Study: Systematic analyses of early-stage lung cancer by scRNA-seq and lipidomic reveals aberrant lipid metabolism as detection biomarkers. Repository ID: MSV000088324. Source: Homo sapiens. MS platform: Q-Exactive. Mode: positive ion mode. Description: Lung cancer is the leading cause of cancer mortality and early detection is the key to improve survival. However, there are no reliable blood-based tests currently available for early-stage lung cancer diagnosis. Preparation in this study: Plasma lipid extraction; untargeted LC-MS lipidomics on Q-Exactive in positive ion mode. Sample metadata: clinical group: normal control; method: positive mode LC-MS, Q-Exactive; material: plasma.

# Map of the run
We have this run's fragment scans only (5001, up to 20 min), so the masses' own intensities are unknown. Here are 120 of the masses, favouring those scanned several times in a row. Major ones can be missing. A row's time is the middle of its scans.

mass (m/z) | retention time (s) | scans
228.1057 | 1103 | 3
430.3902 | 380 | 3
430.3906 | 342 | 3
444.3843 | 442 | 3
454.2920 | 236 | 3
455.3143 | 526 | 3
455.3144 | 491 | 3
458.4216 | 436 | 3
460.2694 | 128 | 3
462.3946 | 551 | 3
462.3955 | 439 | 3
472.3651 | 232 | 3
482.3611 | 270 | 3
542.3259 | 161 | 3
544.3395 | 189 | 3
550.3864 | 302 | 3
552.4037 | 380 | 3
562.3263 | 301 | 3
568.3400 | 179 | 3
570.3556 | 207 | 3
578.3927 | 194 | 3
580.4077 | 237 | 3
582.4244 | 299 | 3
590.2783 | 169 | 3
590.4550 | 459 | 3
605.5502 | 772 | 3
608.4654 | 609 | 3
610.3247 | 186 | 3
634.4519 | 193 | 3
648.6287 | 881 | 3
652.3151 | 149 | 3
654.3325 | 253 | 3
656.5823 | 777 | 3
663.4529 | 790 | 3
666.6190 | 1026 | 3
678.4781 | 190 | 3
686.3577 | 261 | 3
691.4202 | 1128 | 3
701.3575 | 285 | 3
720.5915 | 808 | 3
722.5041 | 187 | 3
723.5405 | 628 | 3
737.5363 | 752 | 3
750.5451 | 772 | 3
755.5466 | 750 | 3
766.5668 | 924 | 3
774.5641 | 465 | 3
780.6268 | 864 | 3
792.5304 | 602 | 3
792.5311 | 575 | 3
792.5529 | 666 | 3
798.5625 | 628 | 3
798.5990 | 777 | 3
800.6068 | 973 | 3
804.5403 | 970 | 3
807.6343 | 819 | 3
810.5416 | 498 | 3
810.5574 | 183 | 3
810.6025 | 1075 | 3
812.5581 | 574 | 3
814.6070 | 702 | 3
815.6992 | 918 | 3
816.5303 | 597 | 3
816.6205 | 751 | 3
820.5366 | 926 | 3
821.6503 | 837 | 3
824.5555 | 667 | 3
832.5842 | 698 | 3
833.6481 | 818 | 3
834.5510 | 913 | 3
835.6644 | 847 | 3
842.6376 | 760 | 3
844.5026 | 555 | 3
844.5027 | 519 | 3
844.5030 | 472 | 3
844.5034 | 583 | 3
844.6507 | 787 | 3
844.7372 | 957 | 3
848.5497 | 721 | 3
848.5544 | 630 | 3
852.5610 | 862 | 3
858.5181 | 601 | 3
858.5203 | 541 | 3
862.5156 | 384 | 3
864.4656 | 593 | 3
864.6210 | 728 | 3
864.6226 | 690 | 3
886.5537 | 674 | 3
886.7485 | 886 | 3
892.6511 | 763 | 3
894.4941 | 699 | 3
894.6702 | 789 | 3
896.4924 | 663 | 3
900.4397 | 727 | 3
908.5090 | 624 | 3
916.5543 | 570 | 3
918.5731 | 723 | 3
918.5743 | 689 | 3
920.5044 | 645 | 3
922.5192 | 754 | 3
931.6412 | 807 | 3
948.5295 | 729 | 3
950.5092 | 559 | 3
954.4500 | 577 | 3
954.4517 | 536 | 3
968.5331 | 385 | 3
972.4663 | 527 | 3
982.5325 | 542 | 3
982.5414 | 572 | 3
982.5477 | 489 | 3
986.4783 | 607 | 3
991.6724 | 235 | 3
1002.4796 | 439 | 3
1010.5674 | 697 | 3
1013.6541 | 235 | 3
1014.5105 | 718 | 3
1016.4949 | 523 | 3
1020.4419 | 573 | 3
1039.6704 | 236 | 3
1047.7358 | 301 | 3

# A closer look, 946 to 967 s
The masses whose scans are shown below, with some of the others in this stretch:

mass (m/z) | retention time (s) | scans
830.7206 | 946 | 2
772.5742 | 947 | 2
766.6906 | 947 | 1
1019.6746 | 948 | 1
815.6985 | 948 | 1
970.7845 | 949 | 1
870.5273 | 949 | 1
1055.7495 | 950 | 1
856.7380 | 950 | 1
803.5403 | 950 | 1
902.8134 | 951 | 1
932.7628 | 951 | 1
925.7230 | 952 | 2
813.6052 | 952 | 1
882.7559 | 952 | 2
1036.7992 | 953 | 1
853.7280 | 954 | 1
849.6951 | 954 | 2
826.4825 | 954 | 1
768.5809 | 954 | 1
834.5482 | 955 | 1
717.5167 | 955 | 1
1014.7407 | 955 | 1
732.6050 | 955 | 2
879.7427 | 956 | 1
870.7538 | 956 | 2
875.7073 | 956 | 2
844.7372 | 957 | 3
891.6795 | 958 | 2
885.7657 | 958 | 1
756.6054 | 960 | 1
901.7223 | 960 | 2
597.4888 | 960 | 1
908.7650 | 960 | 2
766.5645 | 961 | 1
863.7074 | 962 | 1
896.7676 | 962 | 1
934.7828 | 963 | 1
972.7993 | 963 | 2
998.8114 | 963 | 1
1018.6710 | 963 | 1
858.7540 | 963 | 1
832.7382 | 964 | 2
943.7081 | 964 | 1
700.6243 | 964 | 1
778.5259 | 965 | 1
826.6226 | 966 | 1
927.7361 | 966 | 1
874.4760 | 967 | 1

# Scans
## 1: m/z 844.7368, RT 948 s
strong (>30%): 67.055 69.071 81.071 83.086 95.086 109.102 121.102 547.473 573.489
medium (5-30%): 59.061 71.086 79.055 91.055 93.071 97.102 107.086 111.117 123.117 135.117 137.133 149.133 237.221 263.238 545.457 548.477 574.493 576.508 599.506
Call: [M+NH4]+ of TG 50:4, C53H94O6 (rule-based lipid annotation). Only the total of carbons and double bonds is known.
Annotated peaks: 67.055 C5H7+; 69.071 C5H9+; 71.086 C5H11+; 79.055 C6H7+; 81.071 C6H9+; 83.086 C6H11+; 91.055 C7H7+; 93.071 C7H9+; 95.086 C7H11+; 97.102 C7H13+; 107.086 C8H11+; 109.102 C8H13+; 111.117 C8H15+; 121.102 C9H13+; 123.117 C9H15+; 135.117 C10H15+; 137.133 C10H17+; 149.133 C11H17+; 237.221 C16H29O+; 263.238 C18H31O+; 545.457 C35H61O4+; 547.473 C35H63O4+; 573.489 C37H65O4+; 599.506 C39H67O4+

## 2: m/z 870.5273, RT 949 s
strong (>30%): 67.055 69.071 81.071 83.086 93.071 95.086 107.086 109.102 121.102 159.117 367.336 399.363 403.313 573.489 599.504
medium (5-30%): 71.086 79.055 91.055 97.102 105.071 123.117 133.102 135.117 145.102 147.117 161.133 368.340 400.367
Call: Best ion formula, uncertain: C47H78NNaO10P+. This ion alone may not settle the call.
Annotated peaks: 67.055 C5H7+; 69.071 C5H9+; 71.086 C5H11+; 79.055 C6H7+; 81.071 C6H9+; 83.086 C6H11+; 91.055 C7H7+; 93.071 C7H9+; 95.086 C7H11+; 97.102 C7H13+; 105.071 C8H9+; 107.086 C8H11+; 109.102 C8H13+; 121.102 C9H13+; 123.117 C9H15+; 133.102 C10H13+; 135.117 C10H15+; 145.102 C11H13+; 147.117 C11H15+; 159.117 C12H15+; 161.133 C12H17+

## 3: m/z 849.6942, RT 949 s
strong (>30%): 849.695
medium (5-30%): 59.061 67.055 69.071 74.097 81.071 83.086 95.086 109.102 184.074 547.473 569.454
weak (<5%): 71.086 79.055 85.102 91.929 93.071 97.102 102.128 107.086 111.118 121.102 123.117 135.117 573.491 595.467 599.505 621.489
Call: Comes out with scan 1, and the two masses fit one molecule, C53H94O6, as [M+NH4]+ there and [M+Na]+ here. Going by this scan only: Fragments with one fitting formula: 123.117 C9H15+, 121.102 C9H13+, 111.118 C8H15+, 109.102 C8H13+, 107.086 C8H11+, 102.128 C6H16N+, 97.102 C7H13+, 95.086 C7H11+, 93.071 C7H9+, 85.102 C6H13+, 83.086 C6H11+, 81.071 C6H9+, 79.055 C6H7+, 74.097 C4H12N+, 71.086 C5H11+, 69.071 C5H9+, 67.055 C5H7+, 59.061 C2H7N2+. Formula: undetermined. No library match.

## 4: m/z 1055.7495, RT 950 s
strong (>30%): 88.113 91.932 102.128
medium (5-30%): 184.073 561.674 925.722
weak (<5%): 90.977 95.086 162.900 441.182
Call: Fragments with one fitting formula: 102.128 C6H16N+, 88.113 C5H14N+. Formula: undetermined. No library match.

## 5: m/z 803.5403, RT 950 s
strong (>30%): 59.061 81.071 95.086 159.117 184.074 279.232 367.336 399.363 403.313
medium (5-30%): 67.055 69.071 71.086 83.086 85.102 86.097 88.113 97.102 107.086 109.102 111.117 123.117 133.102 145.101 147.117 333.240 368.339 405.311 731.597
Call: Best ion formula, uncertain: C46H77NO8P+. The selected precursor is its M+1 isotope peak.

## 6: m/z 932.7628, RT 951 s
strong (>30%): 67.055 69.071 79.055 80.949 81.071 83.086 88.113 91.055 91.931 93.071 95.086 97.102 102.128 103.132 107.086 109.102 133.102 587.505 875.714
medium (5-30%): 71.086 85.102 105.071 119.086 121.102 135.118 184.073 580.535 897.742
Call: The ion is C60H102NO6+. Class: Glycerolipids. This scan alone may not settle the call.
Annotated peaks: 67.055 C5H7+; 69.071 C5H9+; 71.086 C5H11+; 79.055 C6H7+; 81.071 C6H9+; 83.086 C6H11+; 85.102 C6H13+; 91.055 C7H7+; 93.071 C7H9+; 95.086 C7H11+; 97.102 C7H13+; 105.071 C8H9+; 107.086 C8H11+; 109.102 C8H13+; 119.086 C9H11+; 121.102 C9H13+; 133.102 C10H13+; 135.118 C10H15+; 580.535 C36H70NO4+; 587.505 C38H67O4+; 875.714 C57H95O6+ (C3H7N lost); 897.742 C60H97O5+ (H2O + NH3 lost)

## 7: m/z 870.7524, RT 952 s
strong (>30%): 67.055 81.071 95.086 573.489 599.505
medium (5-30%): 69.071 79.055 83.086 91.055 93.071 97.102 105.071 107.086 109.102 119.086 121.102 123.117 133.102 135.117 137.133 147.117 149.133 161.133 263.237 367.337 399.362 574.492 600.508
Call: Level 3: TG 52:5 | C55H96O6 | [M+NH4]+.
Annotated peaks: 67.055 C5H7+; 69.071 C5H9+; 79.055 C6H7+; 81.071 C6H9+; 83.086 C6H11+; 91.055 C7H7+; 93.071 C7H9+; 95.086 C7H11+; 97.102 C7H13+; 105.071 C8H9+; 107.086 C8H11+; 109.102 C8H13+; 119.086 C9H11+; 121.102 C9H13+; 123.117 C9H15+; 133.102 C10H13+; 135.117 C10H15+; 137.133 C10H17+; 147.117 C11H15+; 149.133 C11H17+; 161.133 C12H17+; 263.237 C18H31O+; 367.337 C27H43+; 399.362 C28H47O+; 573.489 C37H65O4+; 599.505 C39H67O4+

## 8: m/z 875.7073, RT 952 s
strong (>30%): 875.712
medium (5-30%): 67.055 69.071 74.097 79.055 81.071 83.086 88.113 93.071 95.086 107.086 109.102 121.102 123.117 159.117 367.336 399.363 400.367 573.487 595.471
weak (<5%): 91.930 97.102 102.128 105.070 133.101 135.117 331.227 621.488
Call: Appears at about the same time as scan 7, and the two masses fit one molecule, C55H96O6, as [M+NH4]+ there and [M+Na]+ here. The ion is then C55H96NaO6+.
Annotated peaks: 67.055 C5H7+; 69.071 C5H9+; 79.055 C6H7+; 81.071 C6H9+; 83.086 C6H11+; 93.071 C7H9+; 95.086 C7H11+; 97.102 C7H13+; 105.070 C8H9+; 107.086 C8H11+; 109.102 C8H13+; 121.102 C9H13+; 123.117 C9H15+; 133.101 C10H13+; 135.117 C10H15+; 159.117 C12H15+; 875.712 C55H96NaO6+ precursor

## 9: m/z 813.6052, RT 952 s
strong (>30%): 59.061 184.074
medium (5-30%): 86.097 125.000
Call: Fragments with one fitting formula: 86.097 C5H12N+, 59.061 C2H7N2+. Formula: undetermined. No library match.

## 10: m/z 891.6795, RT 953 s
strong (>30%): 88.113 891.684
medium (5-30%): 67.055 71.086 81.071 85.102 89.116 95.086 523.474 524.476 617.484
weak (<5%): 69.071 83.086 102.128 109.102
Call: Elutes with scan 7, and together they fit one molecule, C55H96O6, as [M+NH4]+ there and [M+K]+ here. From this scan alone: Fragments with one fitting formula: 95.086 C7H11+, 88.113 C5H14N+, 85.102 C6H13+, 81.071 C6H9+, 71.086 C5H11+, 67.055 C5H7+. Formula: undetermined. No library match.

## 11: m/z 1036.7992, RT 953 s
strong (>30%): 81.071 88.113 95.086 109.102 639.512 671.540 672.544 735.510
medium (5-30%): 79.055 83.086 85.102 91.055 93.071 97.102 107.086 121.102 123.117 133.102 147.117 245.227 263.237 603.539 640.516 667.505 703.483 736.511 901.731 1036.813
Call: Fragments with one fitting formula: 133.102 C10H13+, 123.117 C9H15+, 121.102 C9H13+, 109.102 C8H13+, 107.086 C8H11+, 97.102 C7H13+, 95.086 C7H11+, 93.071 C7H9+, 91.055 C7H7+, 88.113 C5H14N+, 85.102 C6H13+, 83.086 C6H11+, 81.071 C6H9+, 79.055 C6H7+. Formula: undetermined. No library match.

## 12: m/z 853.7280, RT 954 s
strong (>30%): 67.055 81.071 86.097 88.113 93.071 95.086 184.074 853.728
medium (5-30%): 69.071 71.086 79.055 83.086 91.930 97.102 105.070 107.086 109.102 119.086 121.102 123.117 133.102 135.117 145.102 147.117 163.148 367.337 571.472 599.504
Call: Comes out with scan 7, and together they fit one molecule, C55H96O6, as [M+NH4]+ there and [M+H]+ here. From this scan alone: Fragments with one fitting formula: 145.102 C11H13+, 133.102 C10H13+, 123.117 C9H15+, 121.102 C9H13+, 109.102 C8H13+, 107.086 C8H11+, 105.070 C8H9+, 97.102 C7H13+, 95.086 C7H11+, 93.071 C7H9+, 88.113 C5H14N+, 86.097 C5H12N+, 83.086 C6H11+, 81.071 C6H9+, 79.055 C6H7+, 71.086 C5H11+, 69.071 C5H9+, 67.055 C5H7+. Formula: undetermined. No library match.

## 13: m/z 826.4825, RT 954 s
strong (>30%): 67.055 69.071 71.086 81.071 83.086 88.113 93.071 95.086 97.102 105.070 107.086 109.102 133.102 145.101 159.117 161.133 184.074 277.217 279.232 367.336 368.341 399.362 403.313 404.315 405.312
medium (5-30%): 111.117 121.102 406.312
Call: Fragments with one fitting formula: 133.102 C10H13+, 121.102 C9H13+, 111.117 C8H15+, 109.102 C8H13+, 107.086 C8H11+, 105.070 C8H9+, 97.102 C7H13+, 95.086 C7H11+, 93.071 C7H9+, 88.113 C5H14N+, 83.086 C6H11+, 81.071 C6H9+, 71.086 C5H11+, 69.071 C5H9+, 67.055 C5H7+. Formula: undetermined. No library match.

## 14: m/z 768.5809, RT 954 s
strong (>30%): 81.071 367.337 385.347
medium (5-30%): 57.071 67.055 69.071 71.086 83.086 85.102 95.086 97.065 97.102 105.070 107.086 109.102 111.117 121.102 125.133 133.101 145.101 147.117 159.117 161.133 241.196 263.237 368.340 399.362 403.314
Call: Fragments with one fitting formula: 161.133 C12H17+, 133.101 C10H13+, 125.133 C9H17+, 121.102 C9H13+, 111.117 C8H15+, 109.102 C8H13+, 107.086 C8H11+, 105.070 C8H9+, 97.102 C7H13+, 95.086 C7H11+, 85.102 C6H13+, 83.086 C6H11+, 81.071 C6H9+, 71.086 C5H11+, 69.071 C5H9+, 67.055 C5H7+, 57.071 C4H9+. Formula: undetermined. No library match.

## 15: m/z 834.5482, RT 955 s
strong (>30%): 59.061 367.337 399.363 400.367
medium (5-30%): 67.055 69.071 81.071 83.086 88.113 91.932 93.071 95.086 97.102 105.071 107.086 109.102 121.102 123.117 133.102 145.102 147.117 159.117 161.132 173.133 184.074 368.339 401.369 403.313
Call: Fragments with one fitting formula: 159.117 C12H15+, 145.102 C11H13+, 133.102 C10H13+, 123.117 C9H15+, 121.102 C9H13+, 109.102 C8H13+, 107.086 C8H11+, 105.071 C8H9+, 97.102 C7H13+, 95.086 C7H11+, 93.071 C7H9+, 88.113 C5H14N+, 83.086 C6H11+, 81.071 C6H9+, 69.071 C5H9+, 67.055 C5H7+, 59.061 C2H7N2+. Formula: undetermined. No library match.

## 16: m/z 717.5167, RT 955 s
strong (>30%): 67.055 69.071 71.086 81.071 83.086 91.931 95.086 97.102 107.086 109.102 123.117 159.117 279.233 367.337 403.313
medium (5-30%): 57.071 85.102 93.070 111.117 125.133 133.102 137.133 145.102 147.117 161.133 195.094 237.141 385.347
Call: Fragments with one fitting formula: 147.117 C11H15+, 133.102 C10H13+, 125.133 C9H17+, 123.117 C9H15+, 111.117 C8H15+, 109.102 C8H13+, 107.086 C8H11+, 97.102 C7H13+, 95.086 C7H11+, 93.070 C7H9+, 85.102 C6H13+, 83.086 C6H11+, 81.071 C6H9+, 71.086 C5H11+, 69.071 C5H9+, 67.055 C5H7+, 57.071 C4H9+. Formula: undetermined. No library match.

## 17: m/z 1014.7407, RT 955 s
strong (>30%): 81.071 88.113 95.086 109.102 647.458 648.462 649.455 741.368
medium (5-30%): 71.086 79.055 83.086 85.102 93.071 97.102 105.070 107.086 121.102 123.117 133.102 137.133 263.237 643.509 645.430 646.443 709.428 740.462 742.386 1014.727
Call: Fragments with one fitting formula: 133.102 C10H13+, 123.117 C9H15+, 121.102 C9H13+, 109.102 C8H13+, 107.086 C8H11+, 105.070 C8H9+, 97.102 C7H13+, 95.086 C7H11+, 93.071 C7H9+, 88.113 C5H14N+, 85.102 C6H13+, 83.086 C6H11+, 81.071 C6H9+, 79.055 C6H7+, 71.086 C5H11+. Formula: undetermined. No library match.

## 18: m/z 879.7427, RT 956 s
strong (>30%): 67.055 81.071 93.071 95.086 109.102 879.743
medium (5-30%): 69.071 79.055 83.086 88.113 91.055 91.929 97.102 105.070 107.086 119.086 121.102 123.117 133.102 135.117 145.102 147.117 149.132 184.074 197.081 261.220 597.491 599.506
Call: Ion C55H100NaO6+, likely [M+Na]+ of C55H100O6; structure open. Class: Glycerolipids.
Annotated peaks: 67.055 C5H7+; 69.071 C5H9+; 79.055 C6H7+; 81.071 C6H9+; 83.086 C6H11+; 91.055 C7H7+; 93.071 C7H9+; 95.086 C7H11+; 97.102 C7H13+; 105.070 C8H9+; 107.086 C8H11+; 109.102 C8H13+; 119.086 C9H11+; 121.102 C9H13+; 123.117 C9H15+; 133.102 C10H13+; 135.117 C10H15+; 145.102 C11H13+; 147.117 C11H15+; 149.132 C11H17+; 197.081 C10H13O4+; 261.220 C16H30NaO+; 879.743 C55H100NaO6+ precursor

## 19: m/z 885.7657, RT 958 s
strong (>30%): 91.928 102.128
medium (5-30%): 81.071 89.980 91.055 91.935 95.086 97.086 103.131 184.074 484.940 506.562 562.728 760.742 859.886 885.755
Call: Best ion formula, uncertain: C55H101N2O6+. This ion alone may not settle the call.
Annotated peaks: 81.071 C6H9+; 91.055 C7H7+; 95.086 C7H11+; 102.128 C6H16N+; 760.742 C53H94NO+

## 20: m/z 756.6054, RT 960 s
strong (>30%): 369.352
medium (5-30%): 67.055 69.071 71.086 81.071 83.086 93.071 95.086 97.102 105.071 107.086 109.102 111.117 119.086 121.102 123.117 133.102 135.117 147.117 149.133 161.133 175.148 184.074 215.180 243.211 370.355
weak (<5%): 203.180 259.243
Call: Fragments with one fitting formula: 135.117 C10H15+, 133.102 C10H13+, 123.117 C9H15+, 121.102 C9H13+, 119.086 C9H11+, 111.117 C8H15+, 109.102 C8H13+, 107.086 C8H11+, 105.071 C8H9+, 97.102 C7H13+, 95.086 C7H11+, 93.071 C7H9+, 83.086 C6H11+, 81.071 C6H9+, 71.086 C5H11+, 69.071 C5H9+, 67.055 C5H7+. Formula: undetermined. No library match.

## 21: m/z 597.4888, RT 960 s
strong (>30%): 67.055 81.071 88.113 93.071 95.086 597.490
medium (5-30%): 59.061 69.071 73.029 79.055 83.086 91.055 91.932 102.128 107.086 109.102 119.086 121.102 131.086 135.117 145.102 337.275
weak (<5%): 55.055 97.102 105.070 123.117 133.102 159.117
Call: Fragments with one fitting formula: 159.117 C12H15+, 145.102 C11H13+, 135.117 C10H15+, 133.102 C10H13+, 131.086 C10H11+, 123.117 C9H15+, 121.102 C9H13+, 119.086 C9H11+, 109.102 C8H13+, 107.086 C8H11+, 105.070 C8H9+, 102.128 C6H16N+, 97.102 C7H13+, 95.086 C7H11+, 93.071 C7H9+, 91.055 C7H7+, 88.113 C5H14N+, 83.086 C6H11+, 81.071 C6H9+, 79.055 C6H7+, 73.029 C3H5O2+, 69.071 C5H9+, 67.055 C5H7+, 59.061 C2H7N2+, 55.055 C4H7+. Often a marker: 91.055 (benzyl or tropylium); isomers are possible. Formula: undetermined. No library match.

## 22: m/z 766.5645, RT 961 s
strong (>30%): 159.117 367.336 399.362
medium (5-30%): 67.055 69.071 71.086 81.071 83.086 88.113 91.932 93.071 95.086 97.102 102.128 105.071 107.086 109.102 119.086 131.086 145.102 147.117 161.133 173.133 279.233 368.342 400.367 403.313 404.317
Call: Fragments with one fitting formula: 147.117 C11H15+, 145.102 C11H13+, 131.086 C10H11+, 119.086 C9H11+, 109.102 C8H13+, 107.086 C8H11+, 105.071 C8H9+, 102.128 C6H16N+, 97.102 C7H13+, 95.086 C7H11+, 93.071 C7H9+, 88.113 C5H14N+, 83.086 C6H11+, 81.071 C6H9+, 71.086 C5H11+, 69.071 C5H9+, 67.055 C5H7+. Formula: undetermined. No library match.

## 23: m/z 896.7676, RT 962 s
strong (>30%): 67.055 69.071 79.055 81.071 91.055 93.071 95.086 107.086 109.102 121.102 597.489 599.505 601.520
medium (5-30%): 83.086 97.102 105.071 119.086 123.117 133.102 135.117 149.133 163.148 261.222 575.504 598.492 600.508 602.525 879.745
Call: Level 3: TG 54:6 | C57H98O6 | [M+NH4]+.
Annotated peaks: 67.055 C5H7+; 69.071 C5H9+; 79.055 C6H7+; 81.071 C6H9+; 83.086 C6H11+; 91.055 C7H7+; 93.071 C7H9+; 95.086 C7H11+; 97.102 C7H13+; 105.071 C8H9+; 107.086 C8H11+; 109.102 C8H13+; 119.086 C9H11+; 121.102 C9H13+; 123.117 C9H15+; 133.102 C10H13+; 135.117 C10H15+; 149.133 C11H17+; 163.148 C12H19+; 261.222 C18H29O+; 575.504 C37H67O4+; 597.489 C39H65O4+; 599.505 C39H67O4+; 601.520 C39H69O4+; 879.745 C57H99O6+ (NH3 lost)

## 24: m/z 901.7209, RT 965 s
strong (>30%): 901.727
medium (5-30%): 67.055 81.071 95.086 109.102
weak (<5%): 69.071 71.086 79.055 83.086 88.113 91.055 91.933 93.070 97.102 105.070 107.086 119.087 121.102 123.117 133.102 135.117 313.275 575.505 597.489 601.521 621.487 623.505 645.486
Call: Appears at about the same time as scan 23, and the two masses fit one molecule, C57H98O6, as [M+NH4]+ there and [M+Na]+ here. That would make the ion C57H98NaO6+.
Annotated peaks: 67.055 C5H7+; 69.071 C5H9+; 71.086 C5H11+; 79.055 C6H7+; 81.071 C6H9+; 83.086 C6H11+; 91.055 C7H7+; 93.070 C7H9+; 95.086 C7H11+; 97.102 C7H13+; 105.070 C8H9+; 107.086 C8H11+; 109.102 C8H13+; 119.087 C9H11+; 121.102 C9H13+; 123.117 C9H15+; 133.102 C10H13+; 135.117 C10H15+; 313.275 C19H37O3+; 645.486 C41H66NaO4+; 901.727 C57H98NaO6+ precursor

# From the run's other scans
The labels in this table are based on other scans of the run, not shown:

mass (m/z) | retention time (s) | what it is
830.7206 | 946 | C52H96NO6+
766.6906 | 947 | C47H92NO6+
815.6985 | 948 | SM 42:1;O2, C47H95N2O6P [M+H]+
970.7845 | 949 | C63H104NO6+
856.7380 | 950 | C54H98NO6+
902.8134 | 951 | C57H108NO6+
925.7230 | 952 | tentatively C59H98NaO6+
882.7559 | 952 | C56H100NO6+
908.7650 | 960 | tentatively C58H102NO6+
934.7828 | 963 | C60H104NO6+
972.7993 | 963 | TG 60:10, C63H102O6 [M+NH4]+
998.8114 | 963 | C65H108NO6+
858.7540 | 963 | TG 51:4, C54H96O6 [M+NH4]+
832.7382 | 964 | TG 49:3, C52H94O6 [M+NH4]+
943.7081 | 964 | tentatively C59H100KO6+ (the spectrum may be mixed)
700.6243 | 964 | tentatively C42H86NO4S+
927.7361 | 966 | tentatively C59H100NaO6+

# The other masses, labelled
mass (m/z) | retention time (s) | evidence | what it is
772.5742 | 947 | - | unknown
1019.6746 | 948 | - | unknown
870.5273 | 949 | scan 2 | tentatively C47H78NNaO10P+
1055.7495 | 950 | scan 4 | unknown
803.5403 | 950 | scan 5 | perhaps an isotope peak of C46H77NO8P+
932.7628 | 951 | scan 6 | probably C60H102NO6+
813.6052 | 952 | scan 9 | unknown
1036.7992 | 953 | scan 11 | unknown
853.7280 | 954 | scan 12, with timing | probably [M+H]+ of the molecule that gives 870.7538 (TG 52:5)
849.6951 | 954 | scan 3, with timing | probably [M+Na]+ of the molecule that gives 844.7372 (TG 50:4)
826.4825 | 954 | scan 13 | unknown
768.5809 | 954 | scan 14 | unknown
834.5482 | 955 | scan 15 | unknown
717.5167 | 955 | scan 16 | unknown
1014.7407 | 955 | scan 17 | unknown
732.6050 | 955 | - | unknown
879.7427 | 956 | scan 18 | probably C55H100O6 [M+Na]+
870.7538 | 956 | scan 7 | TG 52:5, C55H96O6 [M+NH4]+
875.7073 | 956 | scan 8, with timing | probably [M+Na]+ of the molecule that gives 870.7538 (TG 52:5)
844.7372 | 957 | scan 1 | TG 50:4, C53H94O6 [M+NH4]+
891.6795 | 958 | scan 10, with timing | probably [M+K]+ of the molecule that gives 870.7538 (TG 52:5)
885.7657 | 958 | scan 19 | tentatively C55H101N2O6+
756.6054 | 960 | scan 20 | unknown
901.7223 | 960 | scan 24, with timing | probably [M+Na]+ of the molecule that gives 896.7676 (TG 54:6)
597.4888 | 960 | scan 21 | unknown
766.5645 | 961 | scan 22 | unknown
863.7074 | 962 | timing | probably [M+Na]+ of the molecule that gives 858.7540 (TG 51:4)
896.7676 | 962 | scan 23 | TG 54:6, C57H98O6 [M+NH4]+
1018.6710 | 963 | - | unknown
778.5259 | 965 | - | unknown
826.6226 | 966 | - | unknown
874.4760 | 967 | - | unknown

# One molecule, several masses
- At 956 s, 4 masses probably come from one molecule, TG 52:5 (C55H96O6): 870.7538 [M+NH4]+, 853.7280 [M+H]+, 875.7073 [M+Na]+ and 891.6795 [M+K]+.
- At 957 s, 2 masses probably come from one molecule, TG 50:4 (C53H94O6): 844.7372 [M+NH4]+ and 849.6951 [M+Na]+.
- At 962 s, 2 masses probably come from one molecule, TG 54:6 (C57H98O6): 896.7676 [M+NH4]+ and 901.7223 [M+Na]+.
- At 963 s, 2 masses probably come from one molecule, TG 51:4 (C54H96O6): 858.7540 [M+NH4]+ and 863.7074 [M+Na]+.